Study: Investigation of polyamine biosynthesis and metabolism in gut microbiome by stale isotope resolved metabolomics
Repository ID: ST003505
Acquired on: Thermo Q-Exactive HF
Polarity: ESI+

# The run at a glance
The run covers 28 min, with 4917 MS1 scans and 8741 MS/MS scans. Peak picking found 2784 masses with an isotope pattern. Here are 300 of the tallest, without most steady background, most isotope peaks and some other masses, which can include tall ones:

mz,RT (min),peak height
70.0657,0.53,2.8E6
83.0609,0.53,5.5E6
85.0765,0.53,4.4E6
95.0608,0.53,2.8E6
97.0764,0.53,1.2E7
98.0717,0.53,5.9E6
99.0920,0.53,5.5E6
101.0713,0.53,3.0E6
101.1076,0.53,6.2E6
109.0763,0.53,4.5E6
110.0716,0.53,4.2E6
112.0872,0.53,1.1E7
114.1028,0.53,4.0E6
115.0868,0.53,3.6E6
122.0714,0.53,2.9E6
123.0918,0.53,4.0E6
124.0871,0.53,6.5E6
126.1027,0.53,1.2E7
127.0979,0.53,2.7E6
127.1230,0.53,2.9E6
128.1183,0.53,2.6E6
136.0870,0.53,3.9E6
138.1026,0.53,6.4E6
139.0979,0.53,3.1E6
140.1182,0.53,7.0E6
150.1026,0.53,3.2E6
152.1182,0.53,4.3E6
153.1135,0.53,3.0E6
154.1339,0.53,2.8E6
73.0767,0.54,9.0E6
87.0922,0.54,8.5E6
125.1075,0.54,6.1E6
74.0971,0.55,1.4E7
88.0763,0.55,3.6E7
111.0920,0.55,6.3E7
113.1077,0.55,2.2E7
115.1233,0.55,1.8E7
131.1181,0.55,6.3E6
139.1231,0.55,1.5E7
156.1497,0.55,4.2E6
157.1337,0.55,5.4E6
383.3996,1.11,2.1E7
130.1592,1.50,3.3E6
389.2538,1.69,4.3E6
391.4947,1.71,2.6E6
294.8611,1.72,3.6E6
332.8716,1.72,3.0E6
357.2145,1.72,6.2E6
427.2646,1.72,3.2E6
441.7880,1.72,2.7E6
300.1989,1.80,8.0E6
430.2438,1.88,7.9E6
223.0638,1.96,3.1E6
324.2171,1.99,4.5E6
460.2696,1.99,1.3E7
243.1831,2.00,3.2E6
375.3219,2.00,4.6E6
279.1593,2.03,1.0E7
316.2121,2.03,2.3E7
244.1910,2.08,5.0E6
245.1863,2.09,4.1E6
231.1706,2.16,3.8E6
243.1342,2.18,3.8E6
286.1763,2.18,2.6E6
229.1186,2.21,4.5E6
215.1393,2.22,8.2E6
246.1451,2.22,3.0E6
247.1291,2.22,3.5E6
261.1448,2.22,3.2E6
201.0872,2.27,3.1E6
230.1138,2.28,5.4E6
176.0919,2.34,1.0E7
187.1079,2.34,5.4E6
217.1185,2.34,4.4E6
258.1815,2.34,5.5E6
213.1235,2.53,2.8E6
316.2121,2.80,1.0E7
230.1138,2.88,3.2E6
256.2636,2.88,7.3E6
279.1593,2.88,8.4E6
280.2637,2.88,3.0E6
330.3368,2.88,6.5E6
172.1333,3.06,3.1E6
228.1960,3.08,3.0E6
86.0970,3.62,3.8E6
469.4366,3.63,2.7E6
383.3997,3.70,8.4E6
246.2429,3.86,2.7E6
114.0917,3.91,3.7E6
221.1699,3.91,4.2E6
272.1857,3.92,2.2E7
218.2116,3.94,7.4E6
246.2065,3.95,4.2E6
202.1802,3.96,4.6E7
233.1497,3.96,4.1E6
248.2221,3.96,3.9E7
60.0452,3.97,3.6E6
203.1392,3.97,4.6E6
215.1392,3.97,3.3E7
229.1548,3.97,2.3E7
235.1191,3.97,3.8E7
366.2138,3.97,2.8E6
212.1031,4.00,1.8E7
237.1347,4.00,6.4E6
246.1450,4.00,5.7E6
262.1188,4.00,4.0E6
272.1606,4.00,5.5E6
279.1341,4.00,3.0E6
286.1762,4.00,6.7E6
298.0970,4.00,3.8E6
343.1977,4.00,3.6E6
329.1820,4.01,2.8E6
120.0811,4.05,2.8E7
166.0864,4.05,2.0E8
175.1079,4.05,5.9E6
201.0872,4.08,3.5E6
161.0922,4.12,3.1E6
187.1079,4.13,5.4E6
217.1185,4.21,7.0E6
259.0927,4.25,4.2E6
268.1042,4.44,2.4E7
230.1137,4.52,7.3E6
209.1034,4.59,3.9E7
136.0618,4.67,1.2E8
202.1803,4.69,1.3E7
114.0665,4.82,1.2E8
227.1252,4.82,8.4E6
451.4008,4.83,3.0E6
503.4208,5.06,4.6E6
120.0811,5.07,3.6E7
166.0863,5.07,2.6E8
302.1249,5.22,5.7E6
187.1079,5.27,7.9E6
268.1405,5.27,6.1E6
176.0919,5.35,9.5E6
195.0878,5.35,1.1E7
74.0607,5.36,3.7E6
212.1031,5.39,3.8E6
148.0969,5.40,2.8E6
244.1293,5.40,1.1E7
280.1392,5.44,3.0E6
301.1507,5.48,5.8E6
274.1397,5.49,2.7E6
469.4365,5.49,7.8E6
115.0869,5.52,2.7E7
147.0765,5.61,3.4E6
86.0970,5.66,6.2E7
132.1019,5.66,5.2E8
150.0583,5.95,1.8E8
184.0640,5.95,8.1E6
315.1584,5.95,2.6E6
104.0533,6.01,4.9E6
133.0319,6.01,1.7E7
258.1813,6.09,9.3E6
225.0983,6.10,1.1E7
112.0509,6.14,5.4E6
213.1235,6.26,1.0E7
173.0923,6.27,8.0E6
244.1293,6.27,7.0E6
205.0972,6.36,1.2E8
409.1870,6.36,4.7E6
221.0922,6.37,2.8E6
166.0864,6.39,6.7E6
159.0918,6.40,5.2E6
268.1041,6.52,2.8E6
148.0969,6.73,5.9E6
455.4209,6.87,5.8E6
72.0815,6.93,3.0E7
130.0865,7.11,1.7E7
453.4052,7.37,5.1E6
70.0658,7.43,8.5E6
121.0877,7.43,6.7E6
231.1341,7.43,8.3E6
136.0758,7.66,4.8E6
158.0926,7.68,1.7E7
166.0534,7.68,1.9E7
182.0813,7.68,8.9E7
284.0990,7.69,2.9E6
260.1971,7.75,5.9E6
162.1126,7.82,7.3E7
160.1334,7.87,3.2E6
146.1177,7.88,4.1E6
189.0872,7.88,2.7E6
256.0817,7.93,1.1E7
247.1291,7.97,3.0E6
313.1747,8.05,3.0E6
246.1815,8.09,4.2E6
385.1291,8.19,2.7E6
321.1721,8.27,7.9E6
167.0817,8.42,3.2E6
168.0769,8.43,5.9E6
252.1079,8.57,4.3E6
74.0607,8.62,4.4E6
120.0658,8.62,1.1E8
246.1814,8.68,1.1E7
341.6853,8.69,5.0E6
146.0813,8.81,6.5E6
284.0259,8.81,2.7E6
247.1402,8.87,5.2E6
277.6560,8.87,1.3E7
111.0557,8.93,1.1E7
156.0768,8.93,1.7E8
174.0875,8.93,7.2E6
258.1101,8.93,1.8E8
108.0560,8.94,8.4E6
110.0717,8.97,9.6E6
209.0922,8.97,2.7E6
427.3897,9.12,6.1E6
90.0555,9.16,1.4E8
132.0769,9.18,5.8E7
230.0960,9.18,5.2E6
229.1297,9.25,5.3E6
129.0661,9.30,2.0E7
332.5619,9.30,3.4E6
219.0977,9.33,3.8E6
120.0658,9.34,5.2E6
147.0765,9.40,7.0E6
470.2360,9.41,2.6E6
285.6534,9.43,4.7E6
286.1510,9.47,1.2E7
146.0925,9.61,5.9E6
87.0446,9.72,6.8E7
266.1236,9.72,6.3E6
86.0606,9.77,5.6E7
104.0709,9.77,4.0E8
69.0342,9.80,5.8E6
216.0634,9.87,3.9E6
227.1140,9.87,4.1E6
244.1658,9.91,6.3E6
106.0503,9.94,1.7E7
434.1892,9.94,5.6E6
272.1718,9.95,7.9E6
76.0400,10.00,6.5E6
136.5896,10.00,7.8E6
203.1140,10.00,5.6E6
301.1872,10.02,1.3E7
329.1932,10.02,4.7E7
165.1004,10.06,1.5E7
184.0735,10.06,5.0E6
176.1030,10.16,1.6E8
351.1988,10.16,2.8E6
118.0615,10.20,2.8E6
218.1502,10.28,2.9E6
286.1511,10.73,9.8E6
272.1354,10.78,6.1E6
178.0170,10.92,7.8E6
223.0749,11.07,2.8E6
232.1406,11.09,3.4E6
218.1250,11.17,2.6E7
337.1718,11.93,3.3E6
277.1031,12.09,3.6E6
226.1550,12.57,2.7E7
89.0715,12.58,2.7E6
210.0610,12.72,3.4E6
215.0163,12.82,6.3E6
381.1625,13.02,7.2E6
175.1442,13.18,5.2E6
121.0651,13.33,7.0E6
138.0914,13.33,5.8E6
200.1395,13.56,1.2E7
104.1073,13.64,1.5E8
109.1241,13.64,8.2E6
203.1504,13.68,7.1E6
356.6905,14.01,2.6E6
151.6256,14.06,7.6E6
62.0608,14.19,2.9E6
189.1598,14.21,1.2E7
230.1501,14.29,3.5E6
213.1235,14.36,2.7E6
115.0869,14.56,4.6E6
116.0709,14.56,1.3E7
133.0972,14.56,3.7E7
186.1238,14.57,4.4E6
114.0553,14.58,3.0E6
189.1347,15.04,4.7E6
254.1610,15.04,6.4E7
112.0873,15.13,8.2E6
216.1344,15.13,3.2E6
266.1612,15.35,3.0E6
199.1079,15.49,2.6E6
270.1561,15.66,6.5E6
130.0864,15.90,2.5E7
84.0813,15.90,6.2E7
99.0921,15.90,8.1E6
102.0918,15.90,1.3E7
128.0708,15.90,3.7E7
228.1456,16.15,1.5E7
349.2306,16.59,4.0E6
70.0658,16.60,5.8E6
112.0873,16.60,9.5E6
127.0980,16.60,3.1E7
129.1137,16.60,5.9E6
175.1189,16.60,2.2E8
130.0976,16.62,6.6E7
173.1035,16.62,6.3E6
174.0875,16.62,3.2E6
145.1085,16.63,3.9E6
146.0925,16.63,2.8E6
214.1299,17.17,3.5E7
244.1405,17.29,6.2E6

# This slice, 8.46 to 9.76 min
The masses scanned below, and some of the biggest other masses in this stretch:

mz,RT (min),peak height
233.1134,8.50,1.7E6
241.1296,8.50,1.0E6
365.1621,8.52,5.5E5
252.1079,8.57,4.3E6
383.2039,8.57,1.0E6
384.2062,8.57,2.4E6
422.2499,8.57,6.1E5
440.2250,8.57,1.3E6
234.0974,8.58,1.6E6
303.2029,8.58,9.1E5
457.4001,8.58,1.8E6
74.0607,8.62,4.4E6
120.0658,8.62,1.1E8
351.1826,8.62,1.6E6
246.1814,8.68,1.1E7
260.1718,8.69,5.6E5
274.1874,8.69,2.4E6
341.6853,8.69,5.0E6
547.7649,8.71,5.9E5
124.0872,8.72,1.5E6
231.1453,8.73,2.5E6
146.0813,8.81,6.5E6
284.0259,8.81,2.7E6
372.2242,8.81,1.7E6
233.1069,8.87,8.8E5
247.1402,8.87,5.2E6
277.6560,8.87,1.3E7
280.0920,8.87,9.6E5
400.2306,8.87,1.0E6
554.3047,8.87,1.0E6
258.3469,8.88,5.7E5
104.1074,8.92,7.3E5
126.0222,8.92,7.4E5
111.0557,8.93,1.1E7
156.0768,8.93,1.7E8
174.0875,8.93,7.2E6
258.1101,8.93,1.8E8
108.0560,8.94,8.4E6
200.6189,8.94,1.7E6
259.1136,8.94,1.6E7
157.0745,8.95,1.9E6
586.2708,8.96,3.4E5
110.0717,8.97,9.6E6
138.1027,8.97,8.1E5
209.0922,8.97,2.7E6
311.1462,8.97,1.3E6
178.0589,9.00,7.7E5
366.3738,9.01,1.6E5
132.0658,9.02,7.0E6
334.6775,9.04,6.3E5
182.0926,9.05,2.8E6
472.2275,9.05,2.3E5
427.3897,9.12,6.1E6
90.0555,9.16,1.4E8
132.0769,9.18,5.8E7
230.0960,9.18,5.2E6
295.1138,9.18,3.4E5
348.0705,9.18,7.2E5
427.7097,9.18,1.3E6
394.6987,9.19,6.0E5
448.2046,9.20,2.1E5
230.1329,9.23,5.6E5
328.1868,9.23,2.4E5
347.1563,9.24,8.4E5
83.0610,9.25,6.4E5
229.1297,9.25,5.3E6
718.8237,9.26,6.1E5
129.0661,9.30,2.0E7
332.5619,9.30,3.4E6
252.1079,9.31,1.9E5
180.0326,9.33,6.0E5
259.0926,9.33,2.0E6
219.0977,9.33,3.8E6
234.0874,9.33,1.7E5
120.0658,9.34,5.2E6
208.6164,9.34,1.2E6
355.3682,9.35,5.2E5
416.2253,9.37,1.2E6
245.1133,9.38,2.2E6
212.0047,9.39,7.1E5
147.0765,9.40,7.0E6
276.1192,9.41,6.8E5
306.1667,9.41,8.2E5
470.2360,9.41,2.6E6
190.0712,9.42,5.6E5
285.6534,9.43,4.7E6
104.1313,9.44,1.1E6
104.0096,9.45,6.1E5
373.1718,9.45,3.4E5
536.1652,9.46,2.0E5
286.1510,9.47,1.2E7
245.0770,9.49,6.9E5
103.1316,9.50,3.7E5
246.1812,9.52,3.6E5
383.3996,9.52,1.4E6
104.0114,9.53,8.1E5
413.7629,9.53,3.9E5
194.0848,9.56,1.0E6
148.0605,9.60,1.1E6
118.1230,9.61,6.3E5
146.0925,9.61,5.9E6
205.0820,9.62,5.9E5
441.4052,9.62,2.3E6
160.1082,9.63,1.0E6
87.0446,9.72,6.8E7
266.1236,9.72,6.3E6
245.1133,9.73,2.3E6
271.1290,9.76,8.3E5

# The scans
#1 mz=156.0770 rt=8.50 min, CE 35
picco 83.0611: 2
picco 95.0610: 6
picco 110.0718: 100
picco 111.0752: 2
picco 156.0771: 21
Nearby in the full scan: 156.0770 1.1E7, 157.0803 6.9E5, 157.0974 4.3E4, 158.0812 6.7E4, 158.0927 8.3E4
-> C6H9N3O2, seen as [M+H]+; assigned to histidine, NC(Cc1c[nH]cn1)C(=O)O. Likely class: Carboxylic acids and derivatives.
Peak assignments:
  95.0610 C5H7N2+
  110.0718 C5H8N3+ histidine immonium
  156.0771 C6H10N3O2+ precursor
Structure candidates for C6H9N3O2 [M+H]+, most likely first:
  histidine, NC(Cc1c[nH]cn1)C(=O)O 0.91
  not listed 0.09

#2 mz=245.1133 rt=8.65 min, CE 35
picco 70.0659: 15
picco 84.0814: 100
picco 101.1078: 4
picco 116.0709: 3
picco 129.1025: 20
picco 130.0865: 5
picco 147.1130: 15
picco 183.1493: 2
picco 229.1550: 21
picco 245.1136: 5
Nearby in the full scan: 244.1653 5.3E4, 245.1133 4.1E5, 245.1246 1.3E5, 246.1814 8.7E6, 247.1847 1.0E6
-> C10H17N2O5+; most likely C10H16N2O5 as [M+H]+. No structure assigned. Likely class: Carboxylic acids and derivatives.
Peak assignments:
  70.0659 C4H8N+
  84.0814 C5H10N+
  129.1025 C6H13N2O+
  130.0865 C6H12NO2+
  147.1130 C6H15N2O2+
  245.1136 C10H17N2O5+ precursor
Structure candidates for C10H16N2O5 [M+H]+, most likely first:
  Prolylglutamic acid, O=C(O)CCC(NC(=O)C1CCCN1)C(=O)O 0.06
  6-amino-2-[[(Z)-3-carboxyprop-2-enoyl]amino]hexanoic acid, NCCCCC(NC(=O)C=CC(=O)O)C(=O)O 0.04
  not listed 0.90

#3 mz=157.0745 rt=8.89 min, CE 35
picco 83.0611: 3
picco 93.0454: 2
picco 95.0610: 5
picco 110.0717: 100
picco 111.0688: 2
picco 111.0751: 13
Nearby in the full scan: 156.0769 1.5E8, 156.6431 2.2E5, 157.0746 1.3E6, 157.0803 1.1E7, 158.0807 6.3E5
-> Small ions: 95.0610 C5H7N2+. The spectrum may be mixed.

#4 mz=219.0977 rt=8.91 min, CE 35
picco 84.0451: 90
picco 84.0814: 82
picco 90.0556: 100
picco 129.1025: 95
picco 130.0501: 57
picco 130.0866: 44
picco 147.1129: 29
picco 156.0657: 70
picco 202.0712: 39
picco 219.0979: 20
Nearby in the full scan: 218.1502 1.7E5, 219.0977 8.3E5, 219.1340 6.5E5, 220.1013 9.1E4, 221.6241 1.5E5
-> Composition C8H15N2O5+; not identified further. Likely class: Carboxylic acids and derivatives.
Peak assignments:
  84.0451 C4H6NO+
  84.0814 C5H10N+
  90.0556 C3H8NO2+
  129.1025 C6H13N2O+
  130.0501 C5H8NO3+
  130.0866 C6H12NO2+
  147.1129 C6H15N2O2+
  156.0657 C7H10NO3+
  202.0712 C8H12NO5+
  219.0979 C8H15N2O5+ precursor

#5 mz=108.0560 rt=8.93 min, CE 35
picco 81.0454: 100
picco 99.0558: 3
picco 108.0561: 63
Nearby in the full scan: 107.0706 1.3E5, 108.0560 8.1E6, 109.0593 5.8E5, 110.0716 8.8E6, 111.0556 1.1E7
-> C5H6N3+; most likely C5H5N3 as [M+H]+. No structure assigned.
Peak assignments:
  81.0454 C4H5N2+
  108.0561 C5H6N3+ precursor
Structure candidates for C5H5N3 [M+H]+, most likely first:
  2-(1H-imidazol-5-yl)acetonitrile, N#CCc1cnc[nH]1 0.12
  2-(1H-pyrazol-5-yl)acetonitrile, N#CCc1ccn[nH]1 0.05
  not listed 0.83

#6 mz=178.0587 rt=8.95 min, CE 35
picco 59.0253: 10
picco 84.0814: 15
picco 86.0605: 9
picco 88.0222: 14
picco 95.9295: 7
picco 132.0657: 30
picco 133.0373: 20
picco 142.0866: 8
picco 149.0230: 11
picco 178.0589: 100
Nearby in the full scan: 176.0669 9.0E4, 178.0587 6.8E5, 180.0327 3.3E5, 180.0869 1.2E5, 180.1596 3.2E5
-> This mass peaks at the same time as that of scan 1, and the two masses fit one molecule, C6H9N3O2, as [M+H]+ there and [M+Na]+ here. The ion is then C6H9N3NaO2+.

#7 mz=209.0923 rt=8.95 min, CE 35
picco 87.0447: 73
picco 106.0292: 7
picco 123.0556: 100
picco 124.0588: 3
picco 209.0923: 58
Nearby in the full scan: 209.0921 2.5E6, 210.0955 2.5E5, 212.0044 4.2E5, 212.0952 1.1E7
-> [M]+ of C10H13N2O3, probably 4-(3-carbamoylpyridin-1-ium-1-yl)butanoic acid, NC(=O)c1ccc[n+](CCCC(=O)O)c1.
Peak assignments:
  87.0447 C4H7O2+
  106.0292 C6H4NO+
  123.0556 C6H7N2O+
  209.0923 C10H13N2O3+ precursor
Structure candidates for C10H13N2O3 [M]+, most likely first:
  4-(3-carbamoylpyridin-1-ium-1-yl)butanoic acid, NC(=O)c1ccc[n+](CCCC(=O)O)c1 0.72
  not listed 0.28

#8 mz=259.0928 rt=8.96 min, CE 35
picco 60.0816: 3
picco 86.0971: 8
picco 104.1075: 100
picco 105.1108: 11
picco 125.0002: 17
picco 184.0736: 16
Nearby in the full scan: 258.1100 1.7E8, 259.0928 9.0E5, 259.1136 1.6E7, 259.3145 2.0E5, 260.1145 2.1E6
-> Tentative composition C10H15N2O6+. This ion alone may not settle the call. The spectrum may be mixed.

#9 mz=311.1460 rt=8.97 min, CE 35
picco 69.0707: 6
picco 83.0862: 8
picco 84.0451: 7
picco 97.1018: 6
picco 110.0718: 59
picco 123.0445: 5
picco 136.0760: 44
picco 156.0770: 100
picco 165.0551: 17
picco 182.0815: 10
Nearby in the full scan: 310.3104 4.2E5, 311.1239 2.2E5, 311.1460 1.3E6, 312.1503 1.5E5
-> This mass peaks at the same time as that of scan 1, and the two masses fit one molecule, C6H9N3O2, as [M+H]+ there and [2M+H]+ here. [2M+H]+ of C6H9N3O2, probably histidine, NC(Cc1c[nH]cn1)C(=O)O. This ion alone may not settle the call.
Peak assignments:
  69.0707 C5H9+
  83.0862 C6H11+
  84.0451 C4H6NO+
  97.1018 C7H13+
  110.0718 C5H8N3+ histidine immonium
  123.0445 C7H7O2+
  136.0760 C8H10NO+
  156.0770 C6H10N3O2+
  182.0815 C9H12NO3+

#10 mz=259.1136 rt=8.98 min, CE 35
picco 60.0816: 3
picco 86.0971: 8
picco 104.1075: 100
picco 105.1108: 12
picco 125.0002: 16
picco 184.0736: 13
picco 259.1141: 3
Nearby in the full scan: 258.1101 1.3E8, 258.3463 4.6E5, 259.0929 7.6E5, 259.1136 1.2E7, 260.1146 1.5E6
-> Composition C8H21NO6P+; not identified further. Likely class: Glycerophospholipids. The selected precursor is its M+1 isotope peak.

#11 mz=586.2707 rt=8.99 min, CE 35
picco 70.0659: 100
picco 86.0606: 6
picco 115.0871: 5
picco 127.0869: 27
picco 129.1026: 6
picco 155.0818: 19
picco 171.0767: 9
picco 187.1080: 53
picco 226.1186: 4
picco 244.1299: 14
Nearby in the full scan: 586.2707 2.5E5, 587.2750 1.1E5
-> Small ions: 171.0767 C7H11N2O3+, 155.0818 C7H11N2O2+, 129.1026 C6H13N2O+, 127.0869 C6H11N2O+, 115.0871 C5H11N2O+, 86.0606 C4H8NO+, 70.0659 C4H8N+. Possible markers: 70.0659 (proline immonium). Tentative formulas, best first: C37H36N3O4+ 0.44.

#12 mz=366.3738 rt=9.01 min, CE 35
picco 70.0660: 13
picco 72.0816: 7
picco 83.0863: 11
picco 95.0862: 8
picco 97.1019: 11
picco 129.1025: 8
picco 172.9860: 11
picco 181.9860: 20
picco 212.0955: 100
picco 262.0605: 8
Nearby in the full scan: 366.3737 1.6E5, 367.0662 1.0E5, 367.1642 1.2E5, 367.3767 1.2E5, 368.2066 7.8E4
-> Small ions: 129.1025 C6H13N2O+, 97.1019 C7H13+, 95.0862 C7H11+, 83.0863 C6H11+, 72.0816 C4H10N+. The spectrum may be mixed.

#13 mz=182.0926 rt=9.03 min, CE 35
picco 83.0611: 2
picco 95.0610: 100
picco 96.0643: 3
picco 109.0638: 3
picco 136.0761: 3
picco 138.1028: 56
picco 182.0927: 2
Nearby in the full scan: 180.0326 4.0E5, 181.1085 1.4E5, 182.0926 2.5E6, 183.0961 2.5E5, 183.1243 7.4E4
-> Composition C8H12N3O2+; not identified further.
Peak assignments:
  95.0610 C5H7N2+
  138.1028 C7H12N3+
  182.0927 C8H12N3O2+ precursor

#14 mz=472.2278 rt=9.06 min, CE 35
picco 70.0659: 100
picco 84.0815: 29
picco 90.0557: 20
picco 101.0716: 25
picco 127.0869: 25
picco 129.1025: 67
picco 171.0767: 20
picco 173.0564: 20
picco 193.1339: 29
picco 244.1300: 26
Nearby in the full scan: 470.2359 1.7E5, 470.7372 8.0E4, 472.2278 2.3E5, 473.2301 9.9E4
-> Small ions: 173.0564 C6H9N2O4+, 171.0767 C7H11N2O3+, 129.1025 C6H13N2O+, 127.0869 C6H11N2O+, 101.0716 C4H9N2O+, 90.0557 C3H8NO2+, 84.0815 C5H10N+, 70.0659 C4H8N+. Possible markers: 84.0815 (lysine or pipecolate immonium), 70.0659 (proline immonium).

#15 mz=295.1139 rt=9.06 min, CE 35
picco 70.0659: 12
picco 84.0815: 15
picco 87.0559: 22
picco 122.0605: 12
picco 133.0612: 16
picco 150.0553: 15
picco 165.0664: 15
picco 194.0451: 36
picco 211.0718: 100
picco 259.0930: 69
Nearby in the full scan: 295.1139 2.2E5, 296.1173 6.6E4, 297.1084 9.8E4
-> Losses from the precursor: 2 H2O to 259.0930, C6H10O5 to 133.0612. Small ions: 87.0559 C3H7N2O+, 84.0815 C5H10N+, 70.0659 C4H8N+.

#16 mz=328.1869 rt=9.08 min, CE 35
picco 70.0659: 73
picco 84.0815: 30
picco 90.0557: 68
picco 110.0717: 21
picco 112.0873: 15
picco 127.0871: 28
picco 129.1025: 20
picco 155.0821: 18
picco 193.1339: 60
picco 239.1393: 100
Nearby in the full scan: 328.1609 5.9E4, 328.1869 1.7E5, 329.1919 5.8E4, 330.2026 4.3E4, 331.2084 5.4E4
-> Tentative composition C15H26N3O5+. The call may need more than this one scan.
Peak assignments:
  70.0659 C4H8N+
  84.0815 C5H10N+
  90.0557 C3H8NO2+
  110.0717 C5H8N3+
  112.0873 C5H10N3+
  127.0871 C6H11N2O+
  129.1025 C6H13N2O+
  155.0821 C7H11N2O2+
  193.1339 C11H17N2O+
  239.1393 C12H19N2O3+
Structure candidates for C15H25N3O5 [M+H]+, most likely first:
  CC(C)C(NC(=O)C1CC(O)CN1C(=O)C1CCCN1)C(=O)O (in silico) 0.12
  not listed 0.88

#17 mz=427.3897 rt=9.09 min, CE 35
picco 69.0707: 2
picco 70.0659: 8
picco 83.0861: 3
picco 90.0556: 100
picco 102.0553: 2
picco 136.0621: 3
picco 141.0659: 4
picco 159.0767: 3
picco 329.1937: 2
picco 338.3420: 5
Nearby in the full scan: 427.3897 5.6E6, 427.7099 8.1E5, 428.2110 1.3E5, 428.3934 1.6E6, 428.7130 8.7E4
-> Tentatively the lipid FA 22:1 amide of alanine (C25H47NO3, [M+NH4]+).
Peak assignments:
  70.0659 C4H8N+
  90.0556 C3H8NO2+
  141.0659 C6H9N2O2+
  338.3420 C22H44NO+

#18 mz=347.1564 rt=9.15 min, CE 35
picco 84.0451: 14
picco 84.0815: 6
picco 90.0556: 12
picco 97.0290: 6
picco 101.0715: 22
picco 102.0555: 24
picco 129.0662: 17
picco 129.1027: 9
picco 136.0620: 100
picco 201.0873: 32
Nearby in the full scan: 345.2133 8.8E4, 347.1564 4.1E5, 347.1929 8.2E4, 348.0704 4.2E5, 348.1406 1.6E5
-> C13H23N4O7+; most likely C13H22N4O7 as [M+H]+. No structure assigned.
Peak assignments:
  84.0451 C4H6NO+
  84.0815 C5H10N+
  90.0556 C3H8NO2+
  97.0290 C5H5O2+
  101.0715 C4H9N2O+
  102.0555 C4H8NO2+
  129.0662 C5H9N2O2+
  129.1027 C6H13N2O+
  201.0873 C8H13N2O4+

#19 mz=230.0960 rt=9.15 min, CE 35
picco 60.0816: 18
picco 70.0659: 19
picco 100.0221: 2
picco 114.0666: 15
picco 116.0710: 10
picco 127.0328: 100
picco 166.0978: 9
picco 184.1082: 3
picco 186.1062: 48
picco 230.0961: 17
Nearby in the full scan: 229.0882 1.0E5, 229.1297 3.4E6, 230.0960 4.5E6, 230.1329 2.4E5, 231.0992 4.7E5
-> C9H15N3O2S, [M+H]+: Ergothioneine or an isomer (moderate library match). C[N+](C)(C)C(Cc1c[nH]c(=S)[nH]1)C(=O)[O-]. (Organic acids and derivatives / Carboxylic acids and derivatives).
Peak assignments:
  60.0816 C3H10N+
  100.0221 C4H6NS+
  127.0328 C5H7N2S+
  186.1062 C8H16N3S+
  230.0961 C9H16N3O2S+ precursor

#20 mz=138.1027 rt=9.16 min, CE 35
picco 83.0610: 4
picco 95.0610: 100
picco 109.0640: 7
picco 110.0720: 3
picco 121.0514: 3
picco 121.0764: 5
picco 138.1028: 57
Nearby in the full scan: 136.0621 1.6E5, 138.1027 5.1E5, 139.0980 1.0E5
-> Comes out with scan 13, which has this ion among its fragments, so it may be a piece formed before the scan. From this scan alone: Composition C7H12N3+; not identified further.
Peak assignments:
  83.0610 C4H7N2+
  95.0610 C5H7N2+
  121.0764 C7H9N2+
  138.1028 C7H12N3+ precursor

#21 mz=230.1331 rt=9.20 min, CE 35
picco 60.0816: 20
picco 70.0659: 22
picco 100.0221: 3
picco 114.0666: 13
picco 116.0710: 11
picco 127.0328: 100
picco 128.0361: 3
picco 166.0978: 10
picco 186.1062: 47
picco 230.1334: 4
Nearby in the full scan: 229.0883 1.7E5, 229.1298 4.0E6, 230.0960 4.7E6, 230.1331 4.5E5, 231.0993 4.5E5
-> Composition C9H17N4O3+; not identified further. The selected precursor is its M+1 isotope peak. The spectrum may be mixed.

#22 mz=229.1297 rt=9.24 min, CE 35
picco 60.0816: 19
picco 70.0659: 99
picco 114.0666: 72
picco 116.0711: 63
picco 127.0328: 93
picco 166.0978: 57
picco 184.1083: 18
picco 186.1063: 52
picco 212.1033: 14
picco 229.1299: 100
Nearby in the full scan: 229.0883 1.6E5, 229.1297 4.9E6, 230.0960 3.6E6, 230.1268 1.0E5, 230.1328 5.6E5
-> Composition C9H17N4O3+; not identified further. Likely class: Carboxylic acids and derivatives.
Peak assignments:
  60.0816 C3H10N+
  70.0659 C4H8N+
  114.0666 C4H8N3O+
  116.0711 C5H10NO2+
  166.0978 C8H12N3O+
  184.1083 C8H14N3O2+
  212.1033 C9H14N3O3+
  229.1299 C9H17N4O3+ precursor

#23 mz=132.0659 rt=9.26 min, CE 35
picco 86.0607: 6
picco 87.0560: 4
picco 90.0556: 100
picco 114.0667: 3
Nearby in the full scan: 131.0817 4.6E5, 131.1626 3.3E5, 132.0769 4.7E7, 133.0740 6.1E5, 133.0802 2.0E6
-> C5H10NO3+; most likely C5H9NO3 as [M+H]+. No structure assigned. Likely class: Carboxylic acids and derivatives.
Peak assignments:
  86.0607 C4H8NO+
  90.0556 C3H8NO2+
Structure candidates for C5H9NO3 [M+H]+, most likely first:
  N-acetylalanine, CC(=O)NC(C)C(=O)O 0.28
  not listed 0.72

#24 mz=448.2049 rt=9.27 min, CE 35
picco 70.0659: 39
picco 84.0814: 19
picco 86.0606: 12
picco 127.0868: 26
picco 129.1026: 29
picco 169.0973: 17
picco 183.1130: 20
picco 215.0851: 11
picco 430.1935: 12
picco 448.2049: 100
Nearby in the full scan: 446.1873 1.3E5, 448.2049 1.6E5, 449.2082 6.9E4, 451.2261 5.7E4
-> Small ions: 129.1026 C6H13N2O+, 127.0868 C6H11N2O+, 86.0606 C4H8NO+, 84.0814 C5H10N+, 70.0659 C4H8N+. Possible markers: 84.0814 (lysine or pipecolate immonium), 70.0659 (proline immonium). Tentative formulas, best first: C17H30N5O9+ 0.27.

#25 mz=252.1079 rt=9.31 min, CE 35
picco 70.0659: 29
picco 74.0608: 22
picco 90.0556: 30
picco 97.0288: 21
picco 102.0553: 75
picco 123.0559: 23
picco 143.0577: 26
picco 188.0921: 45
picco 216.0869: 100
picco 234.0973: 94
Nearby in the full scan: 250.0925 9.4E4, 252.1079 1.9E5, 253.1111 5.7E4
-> Losses from the precursor: H2O to 234.0973, 2 H2O to 216.0869, CH2O2 + H2O to 188.0921, C6H10O5 to 90.0556. Small ions: 123.0559 C6H7N2O+, 102.0553 C4H8NO2+, 90.0556 C3H8NO2+, 74.0608 C3H8NO+, 70.0659 C4H8N+. Possible markers: 70.0659 (proline immonium).

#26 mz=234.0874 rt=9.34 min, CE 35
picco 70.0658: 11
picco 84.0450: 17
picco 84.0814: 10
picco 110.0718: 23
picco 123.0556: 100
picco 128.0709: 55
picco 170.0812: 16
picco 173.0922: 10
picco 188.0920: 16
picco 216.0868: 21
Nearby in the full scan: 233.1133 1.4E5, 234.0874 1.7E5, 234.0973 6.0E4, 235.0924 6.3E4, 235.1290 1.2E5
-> Small ions: 128.0709 C6H10NO2+, 123.0556 C6H7N2O+, 110.0718 C5H8N3+, 84.0814 C5H10N+, 84.0450 C4H6NO+, 70.0658 C4H8N+. Possible markers: 110.0718 (histidine immonium), 84.0450 (glutamate or glutamine fragment).

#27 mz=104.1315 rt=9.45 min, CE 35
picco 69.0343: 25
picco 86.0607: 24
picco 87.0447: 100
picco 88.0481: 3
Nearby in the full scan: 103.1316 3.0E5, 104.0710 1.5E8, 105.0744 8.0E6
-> No confident match or formula. The spectrum may be mixed.

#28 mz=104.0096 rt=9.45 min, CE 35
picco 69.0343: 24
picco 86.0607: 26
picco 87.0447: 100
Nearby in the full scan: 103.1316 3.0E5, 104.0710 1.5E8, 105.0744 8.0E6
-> Not annotated. The spectrum may be mixed.

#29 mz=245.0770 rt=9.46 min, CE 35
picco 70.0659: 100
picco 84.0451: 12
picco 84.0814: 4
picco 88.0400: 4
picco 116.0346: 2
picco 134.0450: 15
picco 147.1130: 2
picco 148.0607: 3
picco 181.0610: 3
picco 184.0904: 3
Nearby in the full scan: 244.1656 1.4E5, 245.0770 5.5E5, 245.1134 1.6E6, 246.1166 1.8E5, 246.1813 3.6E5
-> C9H13N2O6+; most likely C9H12N2O6 as [M+H]+. No structure assigned. The spectrum may be mixed.
Peak assignments:
  70.0659 C4H8N+
  84.0451 C4H6NO+
  134.0450 C4H8NO4+
Structure candidates, most likely first:
  PyroGlu-Asp, O=C(O)CC(NC(=O)C1CCC(=O)N1)C(=O)O as [M+H]+ 0.50
  NC(CCC(=O)O)C(=O)NC(CC(=O)O)C(=O)O as [M+H-H2O]+ 0.04
  not listed 0.46

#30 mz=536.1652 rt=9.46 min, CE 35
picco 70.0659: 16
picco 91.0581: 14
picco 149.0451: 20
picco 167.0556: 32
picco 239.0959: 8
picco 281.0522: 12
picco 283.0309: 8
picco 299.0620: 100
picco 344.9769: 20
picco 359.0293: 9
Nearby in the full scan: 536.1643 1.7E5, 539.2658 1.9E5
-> Small ions: 149.0451 C5H9O5+, 70.0659 C4H8N+. Possible markers: 70.0659 (proline immonium).

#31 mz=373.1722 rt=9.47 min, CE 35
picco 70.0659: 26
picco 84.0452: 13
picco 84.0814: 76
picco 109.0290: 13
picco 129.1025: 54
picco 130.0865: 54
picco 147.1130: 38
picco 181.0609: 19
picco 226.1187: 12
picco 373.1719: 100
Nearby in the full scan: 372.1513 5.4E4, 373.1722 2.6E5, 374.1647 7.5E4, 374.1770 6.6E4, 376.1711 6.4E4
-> [M+H-H2O]+ of C15H26N4O8; a weak lead is Glu-Asp-Lys, NCCCCC(NC(=O)C(CC(=O)O)NC(=O)C(N)CCC(=O)O)C(=O)O or something close to it.
Peak assignments:
  70.0659 C4H8N+
  84.0452 C4H6NO+
  84.0814 C5H10N+
  109.0290 C6H5O2+
  129.1025 C6H13N2O+
  130.0865 C6H12NO2+
  147.1130 C6H15N2O2+
  181.0609 C8H9N2O3+
  226.1187 C10H16N3O3+
  373.1719 C15H25N4O7+ precursor
Structure candidates, most likely first:
  Glu-Asp-Lys, NCCCCC(NC(=O)C(CC(=O)O)NC(=O)C(N)CCC(=O)O)C(=O)O as [M+H-H2O]+ 0.09
  PyroGlu-Asp-Lys, NCCCCC(NC(=O)C(CC(=O)O)NC(=O)C1CCC(=O)N1)C(=O)O as [M+H]+ 0.07
  not listed 0.84

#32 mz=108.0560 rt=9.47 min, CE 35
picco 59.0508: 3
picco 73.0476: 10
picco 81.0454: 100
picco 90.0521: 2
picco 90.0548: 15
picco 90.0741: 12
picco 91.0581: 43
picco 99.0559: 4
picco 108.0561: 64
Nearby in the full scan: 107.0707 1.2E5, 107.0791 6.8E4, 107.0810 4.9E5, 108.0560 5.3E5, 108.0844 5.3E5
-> C5H6N3+; most likely C5H5N3 as [M+H]+. No structure assigned. This scan alone may not settle the call.
Peak assignments:
  81.0454 C4H5N2+
  108.0561 C5H6N3+ precursor
Structure candidates for C5H5N3 [M+H]+, most likely first:
  2-(1H-imidazol-5-yl)acetonitrile, N#CCc1cnc[nH]1 0.11
  2-(1H-pyrazol-5-yl)acetonitrile, N#CCc1ccn[nH]1 0.04
  not listed 0.85

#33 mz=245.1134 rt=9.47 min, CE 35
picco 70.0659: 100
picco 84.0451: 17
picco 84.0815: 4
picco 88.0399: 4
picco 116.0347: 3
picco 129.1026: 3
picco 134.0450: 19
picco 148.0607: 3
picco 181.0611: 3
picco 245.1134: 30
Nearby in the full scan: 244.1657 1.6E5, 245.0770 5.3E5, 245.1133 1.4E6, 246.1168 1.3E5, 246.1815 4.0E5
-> [M+H]+ of C10H16N2O5; a weak lead is Prolylglutamic acid, O=C(O)CCC(NC(=O)C1CCCN1)C(=O)O or something close to it. Likely class: Carboxylic acids and derivatives.
Peak assignments:
  70.0659 C4H8N+
  84.0451 C4H6NO+
  88.0399 C3H6NO2+
  134.0450 C4H8NO4+
  245.1134 C10H17N2O5+ precursor

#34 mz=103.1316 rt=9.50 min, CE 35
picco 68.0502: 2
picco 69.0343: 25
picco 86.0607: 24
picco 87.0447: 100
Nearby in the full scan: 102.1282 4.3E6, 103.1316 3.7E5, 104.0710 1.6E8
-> No confident match or formula.

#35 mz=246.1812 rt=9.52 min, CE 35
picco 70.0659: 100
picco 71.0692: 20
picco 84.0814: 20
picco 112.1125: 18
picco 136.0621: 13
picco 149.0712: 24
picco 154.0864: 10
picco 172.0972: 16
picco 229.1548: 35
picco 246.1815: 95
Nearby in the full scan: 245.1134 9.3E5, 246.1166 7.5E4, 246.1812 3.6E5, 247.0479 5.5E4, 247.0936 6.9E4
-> Tentatively N8-succinylspermidine, NCCCNCCCCNC(=O)CCC(=O)O (C11H23N3O3, [M+H]+).
Peak assignments:
  70.0659 C4H8N+
  84.0814 C5H10N+
  112.1125 C7H14N+
  154.0864 C8H12NO2+
  172.0972 C8H14NO3+
  229.1548 C11H21N2O3+
  246.1815 C11H24N3O3+ precursor
Structure candidates for C11H23N3O3 [M+H]+, most likely first:
  N8-succinylspermidine, NCCCNCCCCNC(=O)CCC(=O)O 0.60
  4-[4-aminobutyl(3-aminopropyl)amino]-4-oxobutanoic acid, NCCCCN(CCCN)C(=O)CCC(=O)O 0.05
  not listed 0.35

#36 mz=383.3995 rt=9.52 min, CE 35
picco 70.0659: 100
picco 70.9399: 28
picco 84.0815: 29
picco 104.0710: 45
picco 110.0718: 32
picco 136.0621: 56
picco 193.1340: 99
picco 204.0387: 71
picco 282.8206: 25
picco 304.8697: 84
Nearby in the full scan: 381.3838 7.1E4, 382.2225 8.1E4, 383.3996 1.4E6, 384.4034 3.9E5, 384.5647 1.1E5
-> Tentative composition C24H51N2O+. This ion alone may not settle the call. Much of the strong signal is not assigned to this ion.

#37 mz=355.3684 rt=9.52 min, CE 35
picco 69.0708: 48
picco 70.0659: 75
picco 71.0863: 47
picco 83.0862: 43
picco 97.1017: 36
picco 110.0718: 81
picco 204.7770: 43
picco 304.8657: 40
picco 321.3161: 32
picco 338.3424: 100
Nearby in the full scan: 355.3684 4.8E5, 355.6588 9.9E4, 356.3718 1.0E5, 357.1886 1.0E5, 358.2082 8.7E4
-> Tentative composition C22H47N2O+.
Peak assignments:
  69.0708 C5H9+
  70.0659 C4H8N+
  71.0863 C5H11+
  83.0862 C6H11+
  97.1017 C7H13+
  338.3424 C22H44NO+

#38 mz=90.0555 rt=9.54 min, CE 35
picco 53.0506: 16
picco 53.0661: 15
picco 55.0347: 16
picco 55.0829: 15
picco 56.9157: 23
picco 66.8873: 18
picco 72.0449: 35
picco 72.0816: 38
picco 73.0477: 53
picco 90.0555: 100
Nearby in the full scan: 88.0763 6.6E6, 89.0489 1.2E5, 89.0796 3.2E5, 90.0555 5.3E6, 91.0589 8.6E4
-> Composition C3H8NO2+; not identified further.

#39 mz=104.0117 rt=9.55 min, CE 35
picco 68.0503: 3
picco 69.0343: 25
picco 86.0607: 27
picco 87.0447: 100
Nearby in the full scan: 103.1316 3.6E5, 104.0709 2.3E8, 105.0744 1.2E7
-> No annotation. The spectrum may be mixed.

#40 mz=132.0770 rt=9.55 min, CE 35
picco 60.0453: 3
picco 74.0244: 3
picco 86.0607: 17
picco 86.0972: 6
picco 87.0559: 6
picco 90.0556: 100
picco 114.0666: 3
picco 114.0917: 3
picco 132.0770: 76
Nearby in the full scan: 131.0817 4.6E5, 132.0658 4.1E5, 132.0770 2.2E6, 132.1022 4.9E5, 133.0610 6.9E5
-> [M+H]+ of C4H9N3O2, probably Creatine, CN(CC(=O)O)C(=N)N. Likely class: Carboxylic acids and derivatives.
Peak assignments:
  87.0559 C3H7N2O+
  90.0556 C3H8NO2+
  132.0770 C4H10N3O2+ precursor
Structure candidates for C4H9N3O2 [M+H]+, most likely first:
  Creatine, CN(CC(=O)O)C(=N)N 0.87
  not listed 0.13

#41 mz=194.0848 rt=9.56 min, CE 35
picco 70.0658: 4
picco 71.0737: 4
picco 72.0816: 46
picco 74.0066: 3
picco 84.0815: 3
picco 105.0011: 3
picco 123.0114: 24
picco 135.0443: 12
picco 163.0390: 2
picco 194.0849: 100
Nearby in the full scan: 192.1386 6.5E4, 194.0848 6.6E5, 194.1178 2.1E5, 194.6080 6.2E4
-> Tentative composition C7H16NO3S+.
Peak assignments:
  70.0658 C4H8N+
  72.0816 C4H10N+
  74.0066 C2H4NS+
  84.0815 C5H10N+
  105.0011 C3H5O2S+
  123.0114 C3H7O3S+
  194.0849 C7H16NO3S+ precursor

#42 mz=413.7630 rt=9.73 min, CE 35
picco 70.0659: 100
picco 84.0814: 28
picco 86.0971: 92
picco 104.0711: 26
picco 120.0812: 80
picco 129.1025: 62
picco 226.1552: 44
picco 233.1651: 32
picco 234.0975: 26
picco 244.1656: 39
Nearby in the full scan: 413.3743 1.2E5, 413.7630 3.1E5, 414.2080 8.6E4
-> Small ions: 129.1025 C6H13N2O+, 120.0812 C8H10N+, 104.0711 C4H10NO2+, 86.0971 C5H12N+, 84.0814 C5H10N+, 70.0659 C4H8N+. Possible markers: 120.0812 (phenylalanine immonium), 86.0971 (leucine or isoleucine immonium), 84.0814 (lysine or pipecolate immonium).

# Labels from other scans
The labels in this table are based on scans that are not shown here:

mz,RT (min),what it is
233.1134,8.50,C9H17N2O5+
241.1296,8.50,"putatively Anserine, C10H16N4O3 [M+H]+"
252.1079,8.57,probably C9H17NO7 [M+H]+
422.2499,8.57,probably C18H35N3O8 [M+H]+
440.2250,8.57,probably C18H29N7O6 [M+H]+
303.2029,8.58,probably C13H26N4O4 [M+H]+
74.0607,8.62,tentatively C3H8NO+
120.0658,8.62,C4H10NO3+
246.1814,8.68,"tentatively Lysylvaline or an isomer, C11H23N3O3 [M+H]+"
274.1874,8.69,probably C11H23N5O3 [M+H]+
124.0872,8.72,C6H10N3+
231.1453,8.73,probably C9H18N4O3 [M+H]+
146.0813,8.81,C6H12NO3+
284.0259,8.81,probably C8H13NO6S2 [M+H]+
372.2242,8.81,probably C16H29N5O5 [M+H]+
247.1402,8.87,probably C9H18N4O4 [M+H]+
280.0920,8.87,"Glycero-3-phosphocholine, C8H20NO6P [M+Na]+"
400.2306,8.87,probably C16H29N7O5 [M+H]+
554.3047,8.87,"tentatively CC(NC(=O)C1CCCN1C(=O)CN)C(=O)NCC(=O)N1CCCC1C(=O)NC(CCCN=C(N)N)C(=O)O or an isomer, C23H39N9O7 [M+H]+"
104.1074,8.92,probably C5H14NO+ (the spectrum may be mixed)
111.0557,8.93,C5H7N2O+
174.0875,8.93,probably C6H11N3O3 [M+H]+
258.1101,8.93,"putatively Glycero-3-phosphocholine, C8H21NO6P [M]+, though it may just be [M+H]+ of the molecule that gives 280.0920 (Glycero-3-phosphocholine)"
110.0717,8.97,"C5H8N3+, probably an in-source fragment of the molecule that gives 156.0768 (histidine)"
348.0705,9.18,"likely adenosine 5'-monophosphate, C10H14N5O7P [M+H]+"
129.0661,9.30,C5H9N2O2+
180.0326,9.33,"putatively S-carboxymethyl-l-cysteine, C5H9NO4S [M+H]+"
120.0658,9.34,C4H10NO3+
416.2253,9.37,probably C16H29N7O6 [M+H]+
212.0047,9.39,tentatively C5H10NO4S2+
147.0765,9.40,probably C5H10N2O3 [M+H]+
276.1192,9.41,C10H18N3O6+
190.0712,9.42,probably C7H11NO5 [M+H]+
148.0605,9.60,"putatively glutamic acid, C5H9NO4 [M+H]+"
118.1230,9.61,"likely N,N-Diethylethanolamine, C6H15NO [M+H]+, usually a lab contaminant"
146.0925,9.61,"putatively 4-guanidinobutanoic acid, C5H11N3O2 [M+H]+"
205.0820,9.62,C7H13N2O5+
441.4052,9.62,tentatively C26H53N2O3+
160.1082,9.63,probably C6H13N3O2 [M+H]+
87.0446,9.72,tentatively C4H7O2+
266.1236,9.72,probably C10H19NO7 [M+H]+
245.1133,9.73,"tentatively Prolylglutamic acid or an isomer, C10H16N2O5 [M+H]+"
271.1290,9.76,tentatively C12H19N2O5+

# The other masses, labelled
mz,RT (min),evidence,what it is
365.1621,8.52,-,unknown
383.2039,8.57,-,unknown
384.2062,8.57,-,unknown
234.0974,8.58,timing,probably [M+H-H2O]+ of the molecule that gives 252.1079 (C9H17NO7)
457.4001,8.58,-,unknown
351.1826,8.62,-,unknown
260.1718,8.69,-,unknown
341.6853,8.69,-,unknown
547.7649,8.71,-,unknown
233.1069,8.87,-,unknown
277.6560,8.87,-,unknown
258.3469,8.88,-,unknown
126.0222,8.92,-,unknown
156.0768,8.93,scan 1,"histidine, C6H9N3O2 [M+H]+"
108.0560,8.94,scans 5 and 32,probably C5H5N3 [M+H]+
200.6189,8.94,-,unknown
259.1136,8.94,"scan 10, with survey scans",probably an isotope peak of 258.1101
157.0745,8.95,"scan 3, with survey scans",probably an isotope peak of 156.0768
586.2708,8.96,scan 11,unknown
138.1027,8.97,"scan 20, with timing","C7H12N3+, probably an in-source fragment of the molecule that gives 182.0926 (C8H12N3O2+)"
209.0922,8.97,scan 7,"likely 4-(3-carbamoylpyridin-1-ium-1-yl)butanoic acid, C10H13N2O3 [M]+"
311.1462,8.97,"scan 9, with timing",probably [2M+H]+ of the molecule that gives 156.0768 (histidine)
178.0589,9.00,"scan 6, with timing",probably [M+Na]+ of the molecule that gives 156.0768 (histidine)
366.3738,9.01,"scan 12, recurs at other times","unknown (perhaps background, or a peak's tail)"
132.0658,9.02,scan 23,probably C5H9NO3 [M+H]+
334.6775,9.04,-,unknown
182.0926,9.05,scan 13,C8H12N3O2+
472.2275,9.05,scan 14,unknown
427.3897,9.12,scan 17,"tentatively FA 22:1 amide of alanine, C25H47NO3 [M+NH4]+"
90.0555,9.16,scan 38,probably C3H8NO2+
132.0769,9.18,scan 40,"likely Creatine, C4H9N3O2 [M+H]+"
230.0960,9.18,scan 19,"tentatively Ergothioneine or an isomer, C9H15N3O2S [M+H]+"
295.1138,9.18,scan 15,unknown
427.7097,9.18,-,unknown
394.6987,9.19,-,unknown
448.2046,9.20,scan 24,unknown
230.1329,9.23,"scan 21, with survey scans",probably an isotope peak of 229.1297
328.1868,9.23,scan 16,tentatively C15H26N3O5+
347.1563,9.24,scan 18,probably C13H22N4O7 [M+H]+
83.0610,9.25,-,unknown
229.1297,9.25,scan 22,C9H17N4O3+
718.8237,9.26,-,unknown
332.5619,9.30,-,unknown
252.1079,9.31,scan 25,unknown
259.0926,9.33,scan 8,tentatively C10H15N2O6+ (the spectrum may be mixed)
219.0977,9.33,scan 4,C8H15N2O5+
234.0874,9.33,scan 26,unknown
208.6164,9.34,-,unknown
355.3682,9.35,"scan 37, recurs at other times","tentatively C22H47N2O+ (perhaps background, or a peak's tail)"
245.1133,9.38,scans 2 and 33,"tentatively Prolylglutamic acid or an isomer, C10H16N2O5 [M+H]+"
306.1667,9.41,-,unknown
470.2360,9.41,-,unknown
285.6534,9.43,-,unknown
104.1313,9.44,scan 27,unknown
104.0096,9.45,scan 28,unknown
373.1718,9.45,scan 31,"tentatively Glu-Asp-Lys or an isomer, C15H26N4O8 [M+H-H2O]+"
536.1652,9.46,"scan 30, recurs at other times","unknown (perhaps background, or a peak's tail)"
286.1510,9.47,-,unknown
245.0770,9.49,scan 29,probably C9H12N2O6 [M+H]+ (the spectrum may be mixed)
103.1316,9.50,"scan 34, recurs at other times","unknown (perhaps background, or a peak's tail)"
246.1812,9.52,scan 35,"tentatively N8-succinylspermidine, C11H23N3O3 [M+H]+"
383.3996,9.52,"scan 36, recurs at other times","tentatively C24H51N2O+ (the spectrum may be mixed) (perhaps background, or a peak's tail)"
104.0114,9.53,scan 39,unknown
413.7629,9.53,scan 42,unknown
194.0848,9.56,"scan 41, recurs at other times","tentatively C7H16NO3S+ (perhaps background, or a peak's tail)"

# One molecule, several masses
- At 8.57 min, 2 masses probably come from one molecule, C9H17NO7: 252.1079 [M+H]+ and 234.0974 [M+H-H2O]+.
- At 8.93 min, 4 masses probably come from one molecule, histidine (C6H9N3O2): 156.0768 [M+H]+, 178.0589 [M+Na]+, 311.1462 [2M+H]+ and 110.0717 fragment.